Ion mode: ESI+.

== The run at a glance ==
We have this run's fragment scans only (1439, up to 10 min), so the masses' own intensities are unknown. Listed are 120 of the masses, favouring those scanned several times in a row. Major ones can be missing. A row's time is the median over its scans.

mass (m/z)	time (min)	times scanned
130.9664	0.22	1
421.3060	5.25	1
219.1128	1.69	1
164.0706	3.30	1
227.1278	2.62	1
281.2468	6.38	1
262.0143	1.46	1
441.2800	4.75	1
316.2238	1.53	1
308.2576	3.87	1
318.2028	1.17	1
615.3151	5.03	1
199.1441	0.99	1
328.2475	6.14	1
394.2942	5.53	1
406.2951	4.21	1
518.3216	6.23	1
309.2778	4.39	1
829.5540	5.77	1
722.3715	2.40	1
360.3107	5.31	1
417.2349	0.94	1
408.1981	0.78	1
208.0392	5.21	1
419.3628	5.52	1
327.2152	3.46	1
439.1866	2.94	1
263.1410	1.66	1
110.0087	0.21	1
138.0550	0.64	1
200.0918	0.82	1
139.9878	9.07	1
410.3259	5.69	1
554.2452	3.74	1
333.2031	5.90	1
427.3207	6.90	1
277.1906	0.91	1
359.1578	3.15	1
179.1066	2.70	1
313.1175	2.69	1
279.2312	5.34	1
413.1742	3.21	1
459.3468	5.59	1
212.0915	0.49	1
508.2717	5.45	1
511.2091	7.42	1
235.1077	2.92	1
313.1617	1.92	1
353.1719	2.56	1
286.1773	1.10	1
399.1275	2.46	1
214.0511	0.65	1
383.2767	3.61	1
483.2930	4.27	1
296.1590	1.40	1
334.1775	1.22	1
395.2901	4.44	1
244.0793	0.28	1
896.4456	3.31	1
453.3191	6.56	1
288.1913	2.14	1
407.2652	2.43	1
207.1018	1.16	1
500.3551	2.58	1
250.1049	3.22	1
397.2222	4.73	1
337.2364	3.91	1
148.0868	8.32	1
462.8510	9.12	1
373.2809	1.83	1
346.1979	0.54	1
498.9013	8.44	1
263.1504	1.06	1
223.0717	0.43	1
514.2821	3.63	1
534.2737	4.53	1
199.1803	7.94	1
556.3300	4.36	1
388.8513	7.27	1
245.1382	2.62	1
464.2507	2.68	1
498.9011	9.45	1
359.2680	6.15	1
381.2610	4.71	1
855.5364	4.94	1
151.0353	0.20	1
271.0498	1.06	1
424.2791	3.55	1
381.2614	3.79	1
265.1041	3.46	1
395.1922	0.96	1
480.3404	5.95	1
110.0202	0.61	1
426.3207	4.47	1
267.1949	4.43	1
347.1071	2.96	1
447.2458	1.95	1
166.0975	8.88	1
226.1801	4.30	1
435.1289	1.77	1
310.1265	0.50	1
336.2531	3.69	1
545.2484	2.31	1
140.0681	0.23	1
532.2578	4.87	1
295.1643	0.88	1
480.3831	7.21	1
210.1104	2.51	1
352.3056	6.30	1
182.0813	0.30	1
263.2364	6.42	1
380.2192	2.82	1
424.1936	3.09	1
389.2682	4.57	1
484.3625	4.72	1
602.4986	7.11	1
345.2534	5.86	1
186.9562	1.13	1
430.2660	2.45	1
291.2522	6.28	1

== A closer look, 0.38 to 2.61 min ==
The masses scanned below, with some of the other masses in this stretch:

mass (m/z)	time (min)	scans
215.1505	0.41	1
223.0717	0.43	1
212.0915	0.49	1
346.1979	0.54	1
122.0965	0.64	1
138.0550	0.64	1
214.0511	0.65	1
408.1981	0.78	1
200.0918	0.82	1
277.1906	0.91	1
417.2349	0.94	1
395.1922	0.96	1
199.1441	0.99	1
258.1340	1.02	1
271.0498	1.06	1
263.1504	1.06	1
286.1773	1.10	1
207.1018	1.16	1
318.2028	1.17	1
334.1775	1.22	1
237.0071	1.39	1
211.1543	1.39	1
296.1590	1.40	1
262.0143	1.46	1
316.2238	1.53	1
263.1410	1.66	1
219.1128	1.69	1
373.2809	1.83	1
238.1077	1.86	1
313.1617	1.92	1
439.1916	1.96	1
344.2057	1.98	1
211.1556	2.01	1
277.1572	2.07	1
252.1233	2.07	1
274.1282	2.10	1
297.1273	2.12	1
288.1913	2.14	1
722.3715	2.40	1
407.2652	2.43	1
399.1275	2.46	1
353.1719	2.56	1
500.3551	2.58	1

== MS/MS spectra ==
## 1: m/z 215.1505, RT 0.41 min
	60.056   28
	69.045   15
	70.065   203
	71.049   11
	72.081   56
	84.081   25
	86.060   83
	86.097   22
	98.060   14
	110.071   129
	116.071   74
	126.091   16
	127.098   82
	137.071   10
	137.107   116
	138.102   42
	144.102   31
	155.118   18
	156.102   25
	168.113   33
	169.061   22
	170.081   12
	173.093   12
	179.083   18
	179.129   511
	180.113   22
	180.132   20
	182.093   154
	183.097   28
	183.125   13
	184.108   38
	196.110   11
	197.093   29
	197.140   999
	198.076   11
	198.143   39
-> Fragment formulas: 197.140 C9H17N4O+, 179.129 C9H15N4+, 110.071 C5H8N3+, 70.065 C4H8N+. Ion C9H19N4O2+, likely [M+H]+ of C9H18N4O2; structure open.
Chance of each structure for C9H18N4O2 [M+H]+: CCCC(=O)NC(C=O)CCN=C(N)N (in silico), p=0.12; CC=CNC(CCCN=C(N)N)C(=O)O, p=0.04; not listed, p=0.84

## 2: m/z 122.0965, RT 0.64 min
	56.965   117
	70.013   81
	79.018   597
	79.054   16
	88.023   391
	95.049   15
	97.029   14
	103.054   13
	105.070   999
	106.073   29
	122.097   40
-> Tentative composition C8H12N+. Another ion of the same compound would help confirm this. Some main peaks are unassigned, so the spectrum may be mixed.

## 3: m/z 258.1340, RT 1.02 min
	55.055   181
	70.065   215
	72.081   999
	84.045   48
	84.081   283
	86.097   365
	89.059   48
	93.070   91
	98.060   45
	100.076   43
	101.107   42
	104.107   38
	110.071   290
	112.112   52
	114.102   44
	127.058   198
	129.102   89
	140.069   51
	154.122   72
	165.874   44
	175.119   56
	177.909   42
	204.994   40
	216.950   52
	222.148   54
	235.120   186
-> Tentative composition C12H20NO5+. This scan alone may not settle the call.

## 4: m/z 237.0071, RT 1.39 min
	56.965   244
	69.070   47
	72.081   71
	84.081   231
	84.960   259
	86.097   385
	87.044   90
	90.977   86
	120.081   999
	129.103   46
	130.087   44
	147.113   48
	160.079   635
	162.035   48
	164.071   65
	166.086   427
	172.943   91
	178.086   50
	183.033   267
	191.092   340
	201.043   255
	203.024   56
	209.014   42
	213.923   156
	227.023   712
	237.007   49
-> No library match. No confident formula. Small ions: 87.044 C4H7O2+.

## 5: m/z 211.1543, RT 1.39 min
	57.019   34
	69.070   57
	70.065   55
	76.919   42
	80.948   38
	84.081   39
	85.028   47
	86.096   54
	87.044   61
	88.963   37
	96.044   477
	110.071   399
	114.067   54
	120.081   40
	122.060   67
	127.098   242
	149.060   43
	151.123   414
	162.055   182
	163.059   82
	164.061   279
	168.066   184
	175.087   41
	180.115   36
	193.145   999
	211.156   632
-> Tentative composition C10H19N4O+. The call may need more than this one scan.

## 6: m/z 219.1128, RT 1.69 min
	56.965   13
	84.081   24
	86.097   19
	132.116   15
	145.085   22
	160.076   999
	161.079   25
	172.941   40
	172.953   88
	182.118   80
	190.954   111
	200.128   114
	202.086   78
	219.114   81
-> [M+H]+ of C12H14N2O2; a weak lead is N-Acetylserotonin, CC(=O)NCCc1c[nH]c2ccc(O)cc12 or something close to it. Class: Indoles and derivatives.
Chance of each structure for C12H14N2O2 [M+H]+: N-Acetylserotonin, CC(=O)NCCc1c[nH]c2ccc(O)cc12, p=0.26; not listed, p=0.74

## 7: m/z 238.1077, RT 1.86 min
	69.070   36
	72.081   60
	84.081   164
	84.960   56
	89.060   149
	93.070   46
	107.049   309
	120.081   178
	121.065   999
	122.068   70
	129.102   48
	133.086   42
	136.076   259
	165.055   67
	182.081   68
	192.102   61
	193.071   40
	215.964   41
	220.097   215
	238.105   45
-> Likely 3-(4-hydroxyphenyl)-2-(propanoylamino)propanoic acid, CCC(=O)NC(Cc1ccc(O)cc1)C(=O)O (C12H15NO4, [M+H]+). Class: Carboxylic acids and derivatives.
Chance of each structure for C12H15NO4 [M+H]+: 3-(4-hydroxyphenyl)-2-(propanoylamino)propanoic acid, CCC(=O)NC(Cc1ccc(O)cc1)C(=O)O, p=0.80; [2-(4-hydroxyphenyl)-1-(propanoylamino)ethyl] formate, CCC(=O)NC(Cc1ccc(O)cc1)OC=O, p=0.07; not listed, p=0.13

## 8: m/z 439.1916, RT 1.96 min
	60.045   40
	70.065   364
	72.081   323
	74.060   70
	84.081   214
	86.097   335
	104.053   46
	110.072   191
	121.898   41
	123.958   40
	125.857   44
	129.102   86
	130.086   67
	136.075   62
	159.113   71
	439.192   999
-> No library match. No confident formula. Small ions: 86.097 C5H12N+, 84.081 C5H10N+, 74.060 C3H8NO+, 72.081 C4H10N+, 70.065 C4H8N+. Commonly read as 86.097 (leucine or isoleucine immonium), 84.081 (lysine or pipecolate immonium), 70.065 (proline immonium), though other structures fit.

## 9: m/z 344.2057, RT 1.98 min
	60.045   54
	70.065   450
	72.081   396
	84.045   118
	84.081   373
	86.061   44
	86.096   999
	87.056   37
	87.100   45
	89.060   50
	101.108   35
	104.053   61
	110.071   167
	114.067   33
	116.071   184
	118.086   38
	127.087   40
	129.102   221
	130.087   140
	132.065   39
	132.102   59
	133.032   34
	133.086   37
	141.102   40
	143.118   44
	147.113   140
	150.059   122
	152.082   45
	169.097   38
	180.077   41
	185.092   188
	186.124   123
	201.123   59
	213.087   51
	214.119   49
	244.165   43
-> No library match. No confident formula. Small ions: 116.071 C5H10NO2+, 86.096 C5H12N+, 84.081 C5H10N+, 72.081 C4H10N+, 70.065 C4H8N+. Commonly read as 86.096 (leucine or isoleucine immonium), 84.081 (lysine or pipecolate immonium), 70.065 (proline immonium), though other structures fit.

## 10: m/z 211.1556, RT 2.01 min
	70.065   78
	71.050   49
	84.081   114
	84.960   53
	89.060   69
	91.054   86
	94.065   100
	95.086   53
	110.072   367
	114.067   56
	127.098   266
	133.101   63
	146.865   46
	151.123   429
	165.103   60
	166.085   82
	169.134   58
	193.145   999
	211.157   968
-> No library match. Ranked ion formulas (unconfirmed): C10H19N4O+, score 0.70. The first would be C10H18N4O as [M+H]+. Neutral losses: H2O to 193.145. Small ions: 169.134 C9H17N2O+, 151.123 C9H15N2+, 94.065 C6H8N+, 84.081 C5H10N+, 70.065 C4H8N+.

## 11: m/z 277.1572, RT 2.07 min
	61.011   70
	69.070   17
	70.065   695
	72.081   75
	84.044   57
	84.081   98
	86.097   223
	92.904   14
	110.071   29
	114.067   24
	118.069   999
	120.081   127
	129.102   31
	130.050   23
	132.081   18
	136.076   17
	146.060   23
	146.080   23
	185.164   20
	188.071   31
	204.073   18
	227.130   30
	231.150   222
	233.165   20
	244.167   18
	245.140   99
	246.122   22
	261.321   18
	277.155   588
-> Fragments: 120.081 C8H10N+, 118.069 C5H12NS+, 86.097 C5H12N+, 70.065 C4H8N+. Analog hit: Met-Leu | CSCCC(N)C(=O)NC(CC(C)C)C(=O)O | [M+H]+ | delta +14.0157 | +CH2. Likely C12H24N2O3S, observed as [M+H]+. The formula is firmer than the structure.

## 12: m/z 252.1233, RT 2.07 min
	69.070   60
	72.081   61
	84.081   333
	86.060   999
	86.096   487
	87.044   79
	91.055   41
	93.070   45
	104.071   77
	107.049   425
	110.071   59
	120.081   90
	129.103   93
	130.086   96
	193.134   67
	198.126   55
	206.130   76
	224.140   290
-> Ion C13H18NO4+, likely [M+H]+ of C13H17NO4; structure open. Class: Carboxylic acids and derivatives.
Chance of each structure for C13H17NO4 [M+H]+: O=C(O)CCCNC(=O)CCc1ccc(O)cc1 (in silico), p=0.18; not listed, p=0.82

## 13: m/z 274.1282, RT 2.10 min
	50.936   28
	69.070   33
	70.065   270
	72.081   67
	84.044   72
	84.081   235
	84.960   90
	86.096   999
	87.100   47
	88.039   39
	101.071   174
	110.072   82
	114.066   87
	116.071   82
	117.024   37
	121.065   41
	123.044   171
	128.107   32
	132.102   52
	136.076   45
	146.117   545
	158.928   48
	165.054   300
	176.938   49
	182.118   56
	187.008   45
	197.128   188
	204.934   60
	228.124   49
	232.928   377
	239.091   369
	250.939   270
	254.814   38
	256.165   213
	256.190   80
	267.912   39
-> Peaks explained: 239.091 C12H15O5+, 146.117 C7H16NO2+, 86.096 C5H12N+. Ion C12H20NO6+, likely [M+H]+ of C12H19NO6; structure open.

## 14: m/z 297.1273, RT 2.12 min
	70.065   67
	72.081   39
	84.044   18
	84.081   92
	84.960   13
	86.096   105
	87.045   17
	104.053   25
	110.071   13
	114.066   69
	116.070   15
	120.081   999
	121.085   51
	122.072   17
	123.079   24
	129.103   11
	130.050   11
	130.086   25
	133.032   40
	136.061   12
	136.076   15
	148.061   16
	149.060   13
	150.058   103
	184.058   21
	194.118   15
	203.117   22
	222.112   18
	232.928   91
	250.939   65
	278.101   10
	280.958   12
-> Fragment formulas: 150.058 C5H12NO2S+, 120.081 C8H10N+, 86.096 C5H12N+, 84.081 C5H10N+. Tentative: H-Phe-Met-OH (C14H20N2O3S, [M+H]+), CSCCC(NC(=O)C(N)Cc1ccccc1)C(=O)O, or a close isomer. (Carboxylic acids and derivatives)

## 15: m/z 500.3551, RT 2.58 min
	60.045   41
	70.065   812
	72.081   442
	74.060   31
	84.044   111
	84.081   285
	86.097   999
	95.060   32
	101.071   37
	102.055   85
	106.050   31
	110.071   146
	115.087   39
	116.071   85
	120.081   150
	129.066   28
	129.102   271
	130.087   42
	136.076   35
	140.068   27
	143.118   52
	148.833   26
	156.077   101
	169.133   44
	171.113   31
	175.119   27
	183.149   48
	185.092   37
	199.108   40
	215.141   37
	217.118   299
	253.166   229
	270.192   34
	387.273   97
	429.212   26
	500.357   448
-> Ion C23H46N7O5+, likely [M+H]+ of C23H45N7O5; structure open.

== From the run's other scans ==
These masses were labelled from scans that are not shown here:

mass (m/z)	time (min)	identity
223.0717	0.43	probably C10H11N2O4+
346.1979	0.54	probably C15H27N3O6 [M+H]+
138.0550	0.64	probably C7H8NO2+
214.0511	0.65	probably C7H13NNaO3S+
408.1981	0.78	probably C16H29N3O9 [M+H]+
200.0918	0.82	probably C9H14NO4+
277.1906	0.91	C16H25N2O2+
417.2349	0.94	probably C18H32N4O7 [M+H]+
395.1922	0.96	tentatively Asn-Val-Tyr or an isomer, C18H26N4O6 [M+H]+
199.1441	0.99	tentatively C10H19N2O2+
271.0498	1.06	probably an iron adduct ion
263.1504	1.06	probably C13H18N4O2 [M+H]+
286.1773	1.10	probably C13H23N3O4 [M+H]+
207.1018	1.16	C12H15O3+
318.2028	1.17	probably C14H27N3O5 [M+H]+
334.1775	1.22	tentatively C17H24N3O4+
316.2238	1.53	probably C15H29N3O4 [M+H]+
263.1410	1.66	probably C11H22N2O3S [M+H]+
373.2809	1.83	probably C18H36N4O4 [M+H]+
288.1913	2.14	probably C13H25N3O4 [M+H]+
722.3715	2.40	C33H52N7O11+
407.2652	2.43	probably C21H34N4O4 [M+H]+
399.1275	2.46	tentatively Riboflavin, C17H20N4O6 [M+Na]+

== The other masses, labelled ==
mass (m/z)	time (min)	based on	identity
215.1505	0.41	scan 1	probably C9H18N4O2 [M+H]+
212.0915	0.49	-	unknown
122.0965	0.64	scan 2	tentatively C8H12N+ (the spectrum may be mixed)
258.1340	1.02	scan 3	tentatively C12H20NO5+
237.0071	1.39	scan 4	unknown
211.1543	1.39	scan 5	tentatively C10H19N4O+
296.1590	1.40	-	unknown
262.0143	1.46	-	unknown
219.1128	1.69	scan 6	tentatively N-Acetylserotonin or an isomer, C12H14N2O2 [M+H]+
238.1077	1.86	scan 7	likely 3-(4-hydroxyphenyl)-2-(propanoylamino)propanoic acid, C12H15NO4 [M+H]+
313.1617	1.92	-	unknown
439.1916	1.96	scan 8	unknown
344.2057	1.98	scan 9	unknown
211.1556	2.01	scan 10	unknown
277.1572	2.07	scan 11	probably C12H24N2O3S [M+H]+
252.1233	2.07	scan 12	probably C13H17NO4 [M+H]+
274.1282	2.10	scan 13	probably C12H19NO6 [M+H]+
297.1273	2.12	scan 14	tentatively H-Phe-Met-OH or an isomer, C14H20N2O3S [M+H]+
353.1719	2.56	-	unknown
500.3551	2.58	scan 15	probably C23H45N7O5 [M+H]+